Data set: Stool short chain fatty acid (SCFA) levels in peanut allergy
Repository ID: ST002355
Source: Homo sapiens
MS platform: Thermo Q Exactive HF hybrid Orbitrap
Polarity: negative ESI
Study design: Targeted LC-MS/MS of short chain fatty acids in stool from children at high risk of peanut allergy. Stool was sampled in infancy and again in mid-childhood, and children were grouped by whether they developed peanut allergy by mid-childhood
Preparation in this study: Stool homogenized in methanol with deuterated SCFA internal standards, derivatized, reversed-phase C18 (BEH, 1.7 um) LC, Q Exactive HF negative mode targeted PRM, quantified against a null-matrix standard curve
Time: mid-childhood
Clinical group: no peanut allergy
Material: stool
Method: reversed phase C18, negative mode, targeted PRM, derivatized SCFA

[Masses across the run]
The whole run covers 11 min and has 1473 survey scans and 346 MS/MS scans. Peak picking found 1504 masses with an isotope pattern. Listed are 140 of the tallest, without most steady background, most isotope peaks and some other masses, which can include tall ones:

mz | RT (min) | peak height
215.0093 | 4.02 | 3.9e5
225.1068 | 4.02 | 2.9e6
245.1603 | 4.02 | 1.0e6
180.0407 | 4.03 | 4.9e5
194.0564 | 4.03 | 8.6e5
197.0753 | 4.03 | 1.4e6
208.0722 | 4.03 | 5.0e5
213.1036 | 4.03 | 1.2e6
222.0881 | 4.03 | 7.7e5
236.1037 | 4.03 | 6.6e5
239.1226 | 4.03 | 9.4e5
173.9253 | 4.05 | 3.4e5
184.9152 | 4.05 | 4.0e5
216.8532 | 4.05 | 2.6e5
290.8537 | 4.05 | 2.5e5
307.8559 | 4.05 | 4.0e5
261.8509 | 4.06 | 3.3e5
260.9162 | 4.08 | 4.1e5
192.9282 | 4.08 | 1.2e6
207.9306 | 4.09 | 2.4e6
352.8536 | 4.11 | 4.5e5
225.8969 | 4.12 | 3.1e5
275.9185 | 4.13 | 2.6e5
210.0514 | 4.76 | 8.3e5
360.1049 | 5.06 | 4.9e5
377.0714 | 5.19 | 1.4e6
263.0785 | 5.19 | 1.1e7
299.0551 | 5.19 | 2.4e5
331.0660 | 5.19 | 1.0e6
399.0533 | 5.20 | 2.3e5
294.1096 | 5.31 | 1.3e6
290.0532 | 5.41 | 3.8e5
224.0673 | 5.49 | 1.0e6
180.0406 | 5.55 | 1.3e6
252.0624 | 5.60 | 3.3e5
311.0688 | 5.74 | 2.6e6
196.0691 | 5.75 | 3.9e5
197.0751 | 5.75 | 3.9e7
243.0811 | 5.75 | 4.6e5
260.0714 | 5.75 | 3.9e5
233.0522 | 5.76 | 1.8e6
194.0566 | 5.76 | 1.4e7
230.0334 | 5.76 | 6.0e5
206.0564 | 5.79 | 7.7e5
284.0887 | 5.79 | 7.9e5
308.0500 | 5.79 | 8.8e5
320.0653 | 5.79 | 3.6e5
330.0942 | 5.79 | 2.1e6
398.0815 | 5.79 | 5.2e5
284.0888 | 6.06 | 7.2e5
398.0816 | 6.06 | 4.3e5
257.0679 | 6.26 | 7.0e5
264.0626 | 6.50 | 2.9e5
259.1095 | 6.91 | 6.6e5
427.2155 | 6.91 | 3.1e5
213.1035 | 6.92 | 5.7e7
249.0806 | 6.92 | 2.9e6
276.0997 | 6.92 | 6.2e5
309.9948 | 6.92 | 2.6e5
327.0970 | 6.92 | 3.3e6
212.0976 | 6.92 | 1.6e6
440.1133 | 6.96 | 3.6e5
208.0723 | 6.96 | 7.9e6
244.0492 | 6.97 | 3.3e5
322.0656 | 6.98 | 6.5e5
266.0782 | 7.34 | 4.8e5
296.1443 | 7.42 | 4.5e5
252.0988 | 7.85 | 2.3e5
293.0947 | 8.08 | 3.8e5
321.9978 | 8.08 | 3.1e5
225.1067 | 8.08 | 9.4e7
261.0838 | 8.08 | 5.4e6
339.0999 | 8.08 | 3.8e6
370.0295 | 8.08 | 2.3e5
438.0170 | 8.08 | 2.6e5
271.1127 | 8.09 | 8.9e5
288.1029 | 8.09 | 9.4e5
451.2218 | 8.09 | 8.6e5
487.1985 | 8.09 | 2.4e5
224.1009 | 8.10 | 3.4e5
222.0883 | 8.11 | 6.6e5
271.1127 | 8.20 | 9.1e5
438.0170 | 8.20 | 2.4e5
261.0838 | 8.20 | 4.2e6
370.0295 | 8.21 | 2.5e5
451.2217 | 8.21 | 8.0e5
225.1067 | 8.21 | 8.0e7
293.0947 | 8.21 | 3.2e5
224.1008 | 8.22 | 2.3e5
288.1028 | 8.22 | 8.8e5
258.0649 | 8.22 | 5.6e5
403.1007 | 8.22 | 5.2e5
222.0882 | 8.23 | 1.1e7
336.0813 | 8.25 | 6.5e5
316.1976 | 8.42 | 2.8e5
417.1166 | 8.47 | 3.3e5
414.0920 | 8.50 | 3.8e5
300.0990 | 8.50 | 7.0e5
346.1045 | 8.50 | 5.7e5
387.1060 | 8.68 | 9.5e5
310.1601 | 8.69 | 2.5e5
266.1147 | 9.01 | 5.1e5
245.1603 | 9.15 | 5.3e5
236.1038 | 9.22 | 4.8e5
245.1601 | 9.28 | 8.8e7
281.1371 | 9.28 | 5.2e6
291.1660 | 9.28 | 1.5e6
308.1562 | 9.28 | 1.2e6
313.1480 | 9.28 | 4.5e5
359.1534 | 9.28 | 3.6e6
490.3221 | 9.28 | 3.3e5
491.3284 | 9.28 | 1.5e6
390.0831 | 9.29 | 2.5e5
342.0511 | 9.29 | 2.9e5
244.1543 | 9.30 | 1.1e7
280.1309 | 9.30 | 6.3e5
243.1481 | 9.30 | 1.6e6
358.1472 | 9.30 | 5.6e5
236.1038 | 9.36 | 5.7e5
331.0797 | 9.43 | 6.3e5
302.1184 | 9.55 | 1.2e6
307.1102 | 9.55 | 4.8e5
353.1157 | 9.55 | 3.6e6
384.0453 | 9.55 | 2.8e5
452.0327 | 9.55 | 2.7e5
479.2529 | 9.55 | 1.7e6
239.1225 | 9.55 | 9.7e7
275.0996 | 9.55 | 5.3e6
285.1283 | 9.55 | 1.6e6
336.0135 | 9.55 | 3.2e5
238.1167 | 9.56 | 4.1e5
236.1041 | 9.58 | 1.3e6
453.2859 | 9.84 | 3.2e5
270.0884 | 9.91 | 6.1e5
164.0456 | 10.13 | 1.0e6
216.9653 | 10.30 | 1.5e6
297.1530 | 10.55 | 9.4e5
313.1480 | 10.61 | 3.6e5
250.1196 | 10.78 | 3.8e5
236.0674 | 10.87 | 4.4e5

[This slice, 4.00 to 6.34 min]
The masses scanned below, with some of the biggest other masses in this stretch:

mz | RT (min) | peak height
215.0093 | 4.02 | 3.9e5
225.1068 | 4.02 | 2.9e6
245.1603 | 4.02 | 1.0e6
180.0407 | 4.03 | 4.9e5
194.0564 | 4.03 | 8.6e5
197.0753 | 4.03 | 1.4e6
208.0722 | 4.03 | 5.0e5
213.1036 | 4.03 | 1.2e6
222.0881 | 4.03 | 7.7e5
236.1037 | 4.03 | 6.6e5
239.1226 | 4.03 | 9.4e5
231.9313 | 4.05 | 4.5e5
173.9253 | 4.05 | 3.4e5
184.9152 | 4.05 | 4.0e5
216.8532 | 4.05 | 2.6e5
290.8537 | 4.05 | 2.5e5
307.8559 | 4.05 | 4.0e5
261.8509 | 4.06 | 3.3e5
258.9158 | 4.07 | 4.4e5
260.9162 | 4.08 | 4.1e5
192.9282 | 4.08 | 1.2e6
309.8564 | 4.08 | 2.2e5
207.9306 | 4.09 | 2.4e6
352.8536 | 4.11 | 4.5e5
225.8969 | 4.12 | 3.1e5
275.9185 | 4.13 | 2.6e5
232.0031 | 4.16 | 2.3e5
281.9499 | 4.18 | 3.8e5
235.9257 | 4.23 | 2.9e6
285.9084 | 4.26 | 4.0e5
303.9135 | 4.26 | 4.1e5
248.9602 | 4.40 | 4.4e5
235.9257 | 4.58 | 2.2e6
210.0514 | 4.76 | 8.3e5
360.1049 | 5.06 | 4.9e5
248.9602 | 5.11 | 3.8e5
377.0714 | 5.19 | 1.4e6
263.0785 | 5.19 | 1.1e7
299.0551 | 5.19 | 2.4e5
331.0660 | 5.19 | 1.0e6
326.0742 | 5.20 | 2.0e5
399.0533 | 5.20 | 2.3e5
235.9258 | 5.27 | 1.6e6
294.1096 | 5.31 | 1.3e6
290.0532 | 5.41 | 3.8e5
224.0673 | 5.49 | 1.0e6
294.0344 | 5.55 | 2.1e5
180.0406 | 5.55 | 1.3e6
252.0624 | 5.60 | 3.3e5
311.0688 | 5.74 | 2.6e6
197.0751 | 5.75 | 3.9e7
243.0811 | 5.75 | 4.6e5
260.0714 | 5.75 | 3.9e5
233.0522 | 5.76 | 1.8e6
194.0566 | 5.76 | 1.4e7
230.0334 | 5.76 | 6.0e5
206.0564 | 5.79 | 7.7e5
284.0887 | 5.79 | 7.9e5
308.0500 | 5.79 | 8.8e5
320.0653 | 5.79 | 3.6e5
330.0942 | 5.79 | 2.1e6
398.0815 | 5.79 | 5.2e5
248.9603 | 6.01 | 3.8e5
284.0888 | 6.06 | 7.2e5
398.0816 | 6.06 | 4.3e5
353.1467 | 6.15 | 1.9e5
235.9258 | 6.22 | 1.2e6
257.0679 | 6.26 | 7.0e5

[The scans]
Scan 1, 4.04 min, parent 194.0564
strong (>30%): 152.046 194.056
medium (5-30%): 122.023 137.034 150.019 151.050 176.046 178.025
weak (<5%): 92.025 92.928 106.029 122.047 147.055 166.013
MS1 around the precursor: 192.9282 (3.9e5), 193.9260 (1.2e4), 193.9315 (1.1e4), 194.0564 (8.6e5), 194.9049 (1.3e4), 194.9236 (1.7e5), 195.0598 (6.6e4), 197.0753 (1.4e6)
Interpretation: Peaks explained: 178.025 C7H4N3O3-, 152.046 C6H6N3O2-, 151.050 C7H7N2O2-, 122.023 C6H4NO2-. Tentatively N'-(4-nitrophenyl)acetohydrazide, CC(=O)NNc1ccc([N+](=O)[O-])cc1 or a related isomer (C8H9N3O3, [M-H]-). Confidence 0.51.
Structure candidates for C8H9N3O3 [M-H]-, most likely first:
0.18 N'-(4-nitrophenyl)acetohydrazide, CC(=O)NNc1ccc([N+](=O)[O-])cc1
0.82 other

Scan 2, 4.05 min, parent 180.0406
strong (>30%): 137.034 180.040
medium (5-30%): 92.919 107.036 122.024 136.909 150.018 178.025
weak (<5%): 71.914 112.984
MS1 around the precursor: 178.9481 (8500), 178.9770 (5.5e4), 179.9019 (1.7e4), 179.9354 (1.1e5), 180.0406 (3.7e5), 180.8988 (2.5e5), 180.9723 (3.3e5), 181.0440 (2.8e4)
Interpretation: C7H6N3O3-; most likely C7H7N3O3 as [M-H]-. No structure assigned. Confidence 0.76.
Structure candidates for C7H7N3O3 [M-H]-, most likely first:
0.23 N-(4-nitroanilino)formamide, O=CNNc1ccc([N+](=O)[O-])cc1
0.05 2-hydrazinyl-5-nitrobenzaldehyde, NNc1ccc([N+](=O)[O-])cc1C=O
0.72 other

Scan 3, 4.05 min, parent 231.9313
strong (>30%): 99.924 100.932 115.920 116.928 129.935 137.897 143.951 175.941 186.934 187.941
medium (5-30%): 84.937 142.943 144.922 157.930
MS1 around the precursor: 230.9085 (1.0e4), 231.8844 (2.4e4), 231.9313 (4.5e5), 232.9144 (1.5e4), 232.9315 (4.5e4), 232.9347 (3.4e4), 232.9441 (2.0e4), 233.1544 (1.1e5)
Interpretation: Likely inorganic or metal-containing ion. Confidence 0.80.

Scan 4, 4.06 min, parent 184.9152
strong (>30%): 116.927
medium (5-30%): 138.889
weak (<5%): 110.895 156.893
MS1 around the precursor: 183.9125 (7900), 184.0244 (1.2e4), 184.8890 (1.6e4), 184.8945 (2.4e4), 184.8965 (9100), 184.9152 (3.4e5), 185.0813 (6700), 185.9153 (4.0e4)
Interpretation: Likely inorganic or metal-containing ion. Confidence 0.80.

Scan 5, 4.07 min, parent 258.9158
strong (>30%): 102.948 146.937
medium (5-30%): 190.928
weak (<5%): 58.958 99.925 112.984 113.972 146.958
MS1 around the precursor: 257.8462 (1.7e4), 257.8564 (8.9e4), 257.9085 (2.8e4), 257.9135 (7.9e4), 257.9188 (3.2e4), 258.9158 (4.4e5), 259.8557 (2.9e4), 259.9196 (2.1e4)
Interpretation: Likely inorganic or metal-containing ion. Confidence 0.80.

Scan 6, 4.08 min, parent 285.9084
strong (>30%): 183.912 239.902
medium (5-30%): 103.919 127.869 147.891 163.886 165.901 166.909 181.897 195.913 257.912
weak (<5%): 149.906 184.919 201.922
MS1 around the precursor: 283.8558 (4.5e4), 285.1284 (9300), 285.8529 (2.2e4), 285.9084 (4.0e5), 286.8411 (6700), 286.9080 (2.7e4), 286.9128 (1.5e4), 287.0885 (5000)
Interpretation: Likely inorganic or metal-containing ion. Confidence 0.80.

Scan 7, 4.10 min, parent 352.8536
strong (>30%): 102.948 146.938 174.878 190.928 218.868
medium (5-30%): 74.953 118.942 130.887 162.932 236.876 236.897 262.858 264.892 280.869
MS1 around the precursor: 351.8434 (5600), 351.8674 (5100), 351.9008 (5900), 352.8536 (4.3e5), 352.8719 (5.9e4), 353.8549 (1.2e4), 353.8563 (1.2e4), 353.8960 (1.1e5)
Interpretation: Likely inorganic or metal-containing ion. Confidence 0.80.

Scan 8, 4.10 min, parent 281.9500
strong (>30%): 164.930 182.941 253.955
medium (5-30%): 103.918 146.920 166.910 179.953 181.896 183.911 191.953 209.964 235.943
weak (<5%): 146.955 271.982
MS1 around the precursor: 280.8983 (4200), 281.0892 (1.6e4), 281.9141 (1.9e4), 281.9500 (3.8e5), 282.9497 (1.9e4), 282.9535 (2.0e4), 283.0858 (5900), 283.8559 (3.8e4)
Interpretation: Likely inorganic or metal-containing ion. Confidence 0.80.

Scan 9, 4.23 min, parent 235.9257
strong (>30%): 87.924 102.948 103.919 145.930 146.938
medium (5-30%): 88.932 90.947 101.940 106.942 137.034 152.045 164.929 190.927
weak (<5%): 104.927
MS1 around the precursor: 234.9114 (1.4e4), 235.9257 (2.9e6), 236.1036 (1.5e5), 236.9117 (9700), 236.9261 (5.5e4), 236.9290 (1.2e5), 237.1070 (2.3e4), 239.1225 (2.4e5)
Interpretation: Likely inorganic or metal-containing ion. Confidence 0.80.

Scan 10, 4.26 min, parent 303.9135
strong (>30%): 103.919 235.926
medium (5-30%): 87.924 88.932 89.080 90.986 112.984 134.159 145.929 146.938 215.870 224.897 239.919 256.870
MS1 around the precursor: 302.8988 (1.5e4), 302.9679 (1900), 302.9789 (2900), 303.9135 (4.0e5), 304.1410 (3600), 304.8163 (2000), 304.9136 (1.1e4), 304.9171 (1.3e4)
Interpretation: Likely inorganic or metal-containing ion. Confidence 0.80.

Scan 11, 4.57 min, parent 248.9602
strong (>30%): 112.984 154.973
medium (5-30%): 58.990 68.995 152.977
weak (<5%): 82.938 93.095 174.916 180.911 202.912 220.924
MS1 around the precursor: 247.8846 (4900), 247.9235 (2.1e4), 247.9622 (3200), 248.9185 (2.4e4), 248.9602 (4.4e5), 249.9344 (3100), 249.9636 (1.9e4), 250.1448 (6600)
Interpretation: Likely inorganic or metal-containing ion. Confidence 0.80.

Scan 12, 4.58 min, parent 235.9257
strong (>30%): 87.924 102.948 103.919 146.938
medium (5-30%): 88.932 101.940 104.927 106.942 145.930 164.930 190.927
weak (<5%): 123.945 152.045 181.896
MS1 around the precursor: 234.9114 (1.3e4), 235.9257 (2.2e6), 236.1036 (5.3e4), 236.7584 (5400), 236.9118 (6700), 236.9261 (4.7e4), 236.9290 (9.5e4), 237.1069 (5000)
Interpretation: Likely inorganic or metal-containing ion. Confidence 0.80.

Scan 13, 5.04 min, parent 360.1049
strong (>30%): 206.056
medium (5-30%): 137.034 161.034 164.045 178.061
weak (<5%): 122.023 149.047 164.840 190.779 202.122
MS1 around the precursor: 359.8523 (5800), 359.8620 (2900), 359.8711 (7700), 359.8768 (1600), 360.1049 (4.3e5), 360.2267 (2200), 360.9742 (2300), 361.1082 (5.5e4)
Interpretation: Not annotated.

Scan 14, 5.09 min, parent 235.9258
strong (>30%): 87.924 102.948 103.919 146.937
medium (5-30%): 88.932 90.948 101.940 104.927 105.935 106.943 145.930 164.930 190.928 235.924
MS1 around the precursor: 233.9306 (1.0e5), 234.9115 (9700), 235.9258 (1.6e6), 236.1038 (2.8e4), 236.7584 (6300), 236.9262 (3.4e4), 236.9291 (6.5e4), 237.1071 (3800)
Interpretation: Likely inorganic or metal-containing ion. Confidence 0.80.

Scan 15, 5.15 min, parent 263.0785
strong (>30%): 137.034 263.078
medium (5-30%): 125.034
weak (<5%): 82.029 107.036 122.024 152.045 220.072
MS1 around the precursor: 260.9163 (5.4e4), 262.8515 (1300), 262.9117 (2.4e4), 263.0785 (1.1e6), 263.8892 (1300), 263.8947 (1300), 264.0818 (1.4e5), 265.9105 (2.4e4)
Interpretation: C11H11N4O4-; most likely C11H12N4O4 as [M-H]-. No structure assigned. Confidence 0.85.
Structure candidates for C11H12N4O4 [M-H]-, most likely first:
0.38 N'-(4-nitrophenyl)-5-oxopyrrolidine-2-carbohydrazide, O=C1CCC(C(=O)NNc2ccc([N+](=O)[O-])cc2)N1
0.62 other

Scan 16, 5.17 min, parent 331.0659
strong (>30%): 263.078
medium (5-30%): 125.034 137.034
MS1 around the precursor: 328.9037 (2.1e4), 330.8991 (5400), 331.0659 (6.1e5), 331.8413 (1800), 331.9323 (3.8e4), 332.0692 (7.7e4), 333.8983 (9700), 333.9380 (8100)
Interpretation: Elutes with scan 15, and the two masses fit one molecule, C11H12N4O4, as [M-H]- there and [M-H+HCOONa]- here. So this ion is probably C12H12N4NaO6-.

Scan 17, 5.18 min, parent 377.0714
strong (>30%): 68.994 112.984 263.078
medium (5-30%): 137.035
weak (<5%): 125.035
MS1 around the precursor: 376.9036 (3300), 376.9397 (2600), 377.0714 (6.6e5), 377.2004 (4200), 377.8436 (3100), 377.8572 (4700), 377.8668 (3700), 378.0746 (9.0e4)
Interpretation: Elutes with scan 15, and the two masses fit one molecule, C11H12N4O4, as [M-H]- there and [M+CF3COO]- here. So this ion is probably C13H12F3N4O6-.

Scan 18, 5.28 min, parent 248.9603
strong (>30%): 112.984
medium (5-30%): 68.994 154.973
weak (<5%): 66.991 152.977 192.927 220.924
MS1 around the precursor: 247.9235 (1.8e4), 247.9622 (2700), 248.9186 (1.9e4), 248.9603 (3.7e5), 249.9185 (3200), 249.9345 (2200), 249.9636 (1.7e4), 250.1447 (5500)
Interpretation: Likely inorganic or metal-containing ion. Confidence 0.80.

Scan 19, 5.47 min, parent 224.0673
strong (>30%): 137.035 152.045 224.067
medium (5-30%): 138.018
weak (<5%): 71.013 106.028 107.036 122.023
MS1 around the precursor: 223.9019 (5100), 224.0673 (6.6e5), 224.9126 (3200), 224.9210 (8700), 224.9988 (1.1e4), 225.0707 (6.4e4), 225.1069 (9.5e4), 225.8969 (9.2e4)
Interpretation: Peaks explained: 152.045 C6H6N3O2-, 138.018 C6H4NO3-. Likely 2-hydroxy-N'-(4-nitrophenyl)propanehydrazide, CC(O)C(=O)NNc1ccc([N+](=O)[O-])cc1 (C9H11N3O4, [M-H]-). Confidence 0.72.
Structure candidates for C9H11N3O4 [M-H]-, most likely first:
0.72 2-hydroxy-N'-(4-nitrophenyl)propanehydrazide, CC(O)C(=O)NNc1ccc([N+](=O)[O-])cc1
0.28 other

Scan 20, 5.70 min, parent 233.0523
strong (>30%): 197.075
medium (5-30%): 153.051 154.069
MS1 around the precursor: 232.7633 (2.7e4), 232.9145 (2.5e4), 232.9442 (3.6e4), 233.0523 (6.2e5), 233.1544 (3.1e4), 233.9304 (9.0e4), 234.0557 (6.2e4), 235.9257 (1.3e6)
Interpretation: Tentative composition C9H14ClN2OS-. A better scan would help confirm this. Confidence 0.83.

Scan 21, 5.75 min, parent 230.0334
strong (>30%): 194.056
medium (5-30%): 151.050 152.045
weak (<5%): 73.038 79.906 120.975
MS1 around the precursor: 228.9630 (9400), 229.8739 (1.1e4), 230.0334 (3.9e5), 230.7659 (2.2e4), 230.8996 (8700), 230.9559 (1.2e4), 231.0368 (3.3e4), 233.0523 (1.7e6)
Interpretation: Tentatively N'-(4-nitrophenyl)acetohydrazide, CC(=O)NNc1ccc([N+](=O)[O-])cc1 (C8H9N3O3, [M+Cl]-). Confidence 0.54. Likely class: Benzene and substituted derivatives.
Structure candidates for C8H9N3O3 [M+Cl]-, most likely first:
0.54 N'-(4-nitrophenyl)acetohydrazide, CC(=O)NNc1ccc([N+](=O)[O-])cc1
0.46 other

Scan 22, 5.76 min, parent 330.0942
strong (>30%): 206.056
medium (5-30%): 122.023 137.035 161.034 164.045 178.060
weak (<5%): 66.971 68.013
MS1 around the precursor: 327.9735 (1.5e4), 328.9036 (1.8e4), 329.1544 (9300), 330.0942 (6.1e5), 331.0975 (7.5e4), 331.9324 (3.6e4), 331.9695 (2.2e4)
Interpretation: Tentative composition C12H16N3O8-. A better scan would help confirm this. Confidence 0.73.

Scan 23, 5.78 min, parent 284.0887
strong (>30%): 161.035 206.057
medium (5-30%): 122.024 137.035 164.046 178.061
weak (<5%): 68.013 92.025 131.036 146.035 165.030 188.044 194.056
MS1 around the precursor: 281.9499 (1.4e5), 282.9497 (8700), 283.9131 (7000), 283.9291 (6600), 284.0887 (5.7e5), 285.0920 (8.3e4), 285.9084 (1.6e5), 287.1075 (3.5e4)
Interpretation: Appears at about the same time as scan 22, and together they fit one molecule, C11H15N3O6, as [M+HCOO]- there and [M-H]- here. So this ion is probably C11H14N3O6-.

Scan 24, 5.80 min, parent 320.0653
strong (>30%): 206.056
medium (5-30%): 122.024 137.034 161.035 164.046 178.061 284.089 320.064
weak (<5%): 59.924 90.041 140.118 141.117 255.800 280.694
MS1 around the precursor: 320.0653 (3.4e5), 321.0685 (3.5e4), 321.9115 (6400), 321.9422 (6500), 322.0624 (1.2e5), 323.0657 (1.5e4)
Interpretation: Elutes with scan 22, and the two masses fit one molecule, C11H15N3O6, as [M+HCOO]- there and [M+Cl]- here. From this scan alone: Tentative formulas, best first: C11H15ClN3O6-, score 0.17. Mass differences fit HCl to 284.089.

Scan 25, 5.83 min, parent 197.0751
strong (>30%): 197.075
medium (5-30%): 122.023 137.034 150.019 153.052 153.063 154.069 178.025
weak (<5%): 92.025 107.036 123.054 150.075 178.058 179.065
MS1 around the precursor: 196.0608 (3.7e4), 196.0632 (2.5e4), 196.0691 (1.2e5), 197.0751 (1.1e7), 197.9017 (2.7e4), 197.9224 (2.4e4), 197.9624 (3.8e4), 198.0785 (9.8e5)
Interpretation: Elutes with scan 20, and the two masses fit one molecule, C9H14N2OS, as [M+Cl]- there and [M-H]- here. Without that clue: Mass differences fit HNCO to 154.069.

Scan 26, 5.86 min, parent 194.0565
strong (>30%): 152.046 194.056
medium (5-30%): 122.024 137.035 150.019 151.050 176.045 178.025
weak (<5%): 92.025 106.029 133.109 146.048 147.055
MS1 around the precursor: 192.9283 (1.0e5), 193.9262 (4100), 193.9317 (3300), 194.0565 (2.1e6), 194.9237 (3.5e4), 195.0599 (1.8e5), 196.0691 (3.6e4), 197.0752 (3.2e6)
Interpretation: Comes out with scan 21, and the two masses fit one molecule, C8H9N3O3, as [M+Cl]- there and [M-H]- here. Assigned ions: 178.025 C7H4N3O3-, 152.046 C6H6N3O2-, 151.050 C7H7N2O2-, 122.024 C6H4NO2-. Tentatively N'-(4-nitrophenyl)acetohydrazide, CC(=O)NNc1ccc([N+](=O)[O-])cc1 or a related isomer (C8H9N3O3, [M-H]-). Confidence 0.51.
Structure candidates for C8H9N3O3 [M-H]-, most likely first:
0.33 N'-(4-nitrophenyl)acetohydrazide, CC(=O)NNc1ccc([N+](=O)[O-])cc1
0.67 other

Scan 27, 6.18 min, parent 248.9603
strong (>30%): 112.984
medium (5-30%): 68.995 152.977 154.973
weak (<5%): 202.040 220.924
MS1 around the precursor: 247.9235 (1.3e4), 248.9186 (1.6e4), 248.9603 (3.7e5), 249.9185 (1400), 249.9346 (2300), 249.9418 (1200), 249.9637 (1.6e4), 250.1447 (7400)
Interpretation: Likely inorganic or metal-containing ion. Confidence 0.80.

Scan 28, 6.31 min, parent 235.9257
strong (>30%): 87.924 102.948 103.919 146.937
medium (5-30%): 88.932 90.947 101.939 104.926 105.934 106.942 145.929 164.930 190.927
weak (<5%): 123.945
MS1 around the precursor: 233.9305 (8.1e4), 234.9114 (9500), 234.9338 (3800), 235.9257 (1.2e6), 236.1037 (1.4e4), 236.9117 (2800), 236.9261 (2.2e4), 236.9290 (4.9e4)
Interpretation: Likely inorganic or metal-containing ion. Confidence 0.80.

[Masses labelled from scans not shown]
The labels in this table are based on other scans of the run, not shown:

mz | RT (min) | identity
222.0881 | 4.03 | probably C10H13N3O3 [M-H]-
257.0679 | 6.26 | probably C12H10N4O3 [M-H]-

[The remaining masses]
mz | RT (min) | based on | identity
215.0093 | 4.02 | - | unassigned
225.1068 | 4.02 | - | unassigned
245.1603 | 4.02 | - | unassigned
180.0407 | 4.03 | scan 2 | probably C7H7N3O3 [M-H]-
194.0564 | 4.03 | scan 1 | tentatively N'-(4-nitrophenyl)acetohydrazide or an isomer, C8H9N3O3 [M-H]-
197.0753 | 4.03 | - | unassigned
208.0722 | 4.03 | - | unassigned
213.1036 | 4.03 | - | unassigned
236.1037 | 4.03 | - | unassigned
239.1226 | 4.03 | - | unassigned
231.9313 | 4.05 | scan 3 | probably an inorganic or metal-containing ion
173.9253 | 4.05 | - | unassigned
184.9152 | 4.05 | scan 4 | probably an inorganic or metal-containing ion
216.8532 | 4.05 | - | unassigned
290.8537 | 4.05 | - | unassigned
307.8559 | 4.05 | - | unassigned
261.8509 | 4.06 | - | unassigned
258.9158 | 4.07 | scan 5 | probably an inorganic or metal-containing ion
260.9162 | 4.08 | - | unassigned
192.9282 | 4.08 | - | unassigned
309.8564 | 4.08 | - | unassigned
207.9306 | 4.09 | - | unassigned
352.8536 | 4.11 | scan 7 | probably an inorganic or metal-containing ion
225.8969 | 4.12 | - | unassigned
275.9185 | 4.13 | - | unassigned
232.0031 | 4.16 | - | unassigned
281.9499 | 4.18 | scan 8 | probably an inorganic or metal-containing ion
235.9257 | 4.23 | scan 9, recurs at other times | probably an inorganic or metal-containing ion (perhaps background, or a peak's tail)
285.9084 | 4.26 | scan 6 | probably an inorganic or metal-containing ion
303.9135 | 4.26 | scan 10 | probably an inorganic or metal-containing ion
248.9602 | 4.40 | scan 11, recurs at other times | probably an inorganic or metal-containing ion (perhaps background, or a peak's tail)
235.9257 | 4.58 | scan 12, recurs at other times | probably an inorganic or metal-containing ion (perhaps background, or a peak's tail)
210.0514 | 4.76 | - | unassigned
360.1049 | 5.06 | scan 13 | unassigned
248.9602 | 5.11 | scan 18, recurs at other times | probably an inorganic or metal-containing ion (perhaps background, or a peak's tail)
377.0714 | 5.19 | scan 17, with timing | probably [M+CF3COO]- of the molecule that gives 263.0785 (C11H12N4O4)
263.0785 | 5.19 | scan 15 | probably C11H12N4O4 [M-H]-
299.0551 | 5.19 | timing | probably [M+Cl]- of the molecule that gives 263.0785 (C11H12N4O4)
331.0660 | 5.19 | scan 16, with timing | probably [M-H+HCOONa]- of the molecule that gives 263.0785 (C11H12N4O4)
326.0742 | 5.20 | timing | probably [M+NO3]- of the molecule that gives 263.0785 (C11H12N4O4)
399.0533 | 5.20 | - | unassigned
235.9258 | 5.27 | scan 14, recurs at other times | probably an inorganic or metal-containing ion (perhaps background, or a peak's tail)
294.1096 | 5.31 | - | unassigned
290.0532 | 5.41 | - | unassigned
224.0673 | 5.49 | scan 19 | likely 2-hydroxy-N'-(4-nitrophenyl)propanehydrazide, C9H11N3O4 [M-H]-
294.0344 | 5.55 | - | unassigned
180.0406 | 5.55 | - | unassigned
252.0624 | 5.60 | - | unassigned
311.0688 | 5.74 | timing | probably [M+CF3COO]- of the molecule that gives 233.0522 (tentatively C9H14N2OS)
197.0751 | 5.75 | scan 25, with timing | probably [M-H]- of the molecule that gives 233.0522 (tentatively C9H14N2OS)
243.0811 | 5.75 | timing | probably [M+HCOO]- of the molecule that gives 233.0522 (tentatively C9H14N2OS)
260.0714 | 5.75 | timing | probably [M+NO3]- of the molecule that gives 233.0522 (tentatively C9H14N2OS)
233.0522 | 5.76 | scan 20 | tentatively C9H14ClN2OS-, which with 197.0751, 243.0811, 260.0714 and 311.0688 fits [M+Cl]- of C9H14N2OS
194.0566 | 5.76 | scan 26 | tentatively N'-(4-nitrophenyl)acetohydrazide or an isomer, C8H9N3O3 [M-H]-
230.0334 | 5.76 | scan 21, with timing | probably [M+Cl]- of the molecule that gives 194.0566 (tentatively N'-(4-nitrophenyl)acetohydrazide or an isomer)
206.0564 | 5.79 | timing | probably an in-source fragment of the molecule that gives 330.0942 (tentatively C11H15N3O6)
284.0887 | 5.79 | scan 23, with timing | probably [M-H]- of the molecule that gives 330.0942 (tentatively C11H15N3O6)
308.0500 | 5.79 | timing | probably [M+CF3COO]- of the molecule that gives 194.0566 (tentatively N'-(4-nitrophenyl)acetohydrazide or an isomer)
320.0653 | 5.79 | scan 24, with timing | probably [M+Cl]- of the molecule that gives 330.0942 (tentatively C11H15N3O6)
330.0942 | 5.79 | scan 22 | tentatively C12H16N3O8-, which with 284.0887, 320.0653, 398.0815 and 206.0564 fits [M+HCOO]- of C11H15N3O6
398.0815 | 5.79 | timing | probably [M+HCOO+HCOONa]- of the molecule that gives 330.0942 (tentatively C11H15N3O6)
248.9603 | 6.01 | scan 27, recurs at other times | probably an inorganic or metal-containing ion (perhaps background, or a peak's tail)
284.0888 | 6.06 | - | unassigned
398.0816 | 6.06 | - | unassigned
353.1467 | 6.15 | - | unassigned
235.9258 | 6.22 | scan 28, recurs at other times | probably an inorganic or metal-containing ion (perhaps background, or a peak's tail)

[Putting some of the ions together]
- At 5.19 min, 5 masses probably come from one molecule, C11H12N4O4: 263.0785 [M-H]-, 299.0551 [M+Cl]-, 326.0742 [M+NO3]-, 331.0660 [M-H+HCOONa]- and 377.0714 [M+CF3COO]-.
- At 5.76 min, 5 masses probably come from one molecule, C9H14N2OS: 233.0522 [M+Cl]-, 197.0751 [M-H]-, 243.0811 [M+HCOO]-, 260.0714 [M+NO3]- and 311.0688 [M+CF3COO]-.
- At 5.76 min, 3 masses probably come from one molecule, tentatively N'-(4-nitrophenyl)acetohydrazide or an isomer (C8H9N3O3): 194.0566 [M-H]-, 230.0334 [M+Cl]- and 308.0500 [M+CF3COO]-.
- At 5.79 min, 5 masses probably come from one molecule, C11H15N3O6: 330.0942 [M+HCOO]-, 284.0887 [M-H]-, 320.0653 [M+Cl]-, 398.0815 [M+HCOO+HCOONa]- and 206.0564 fragment.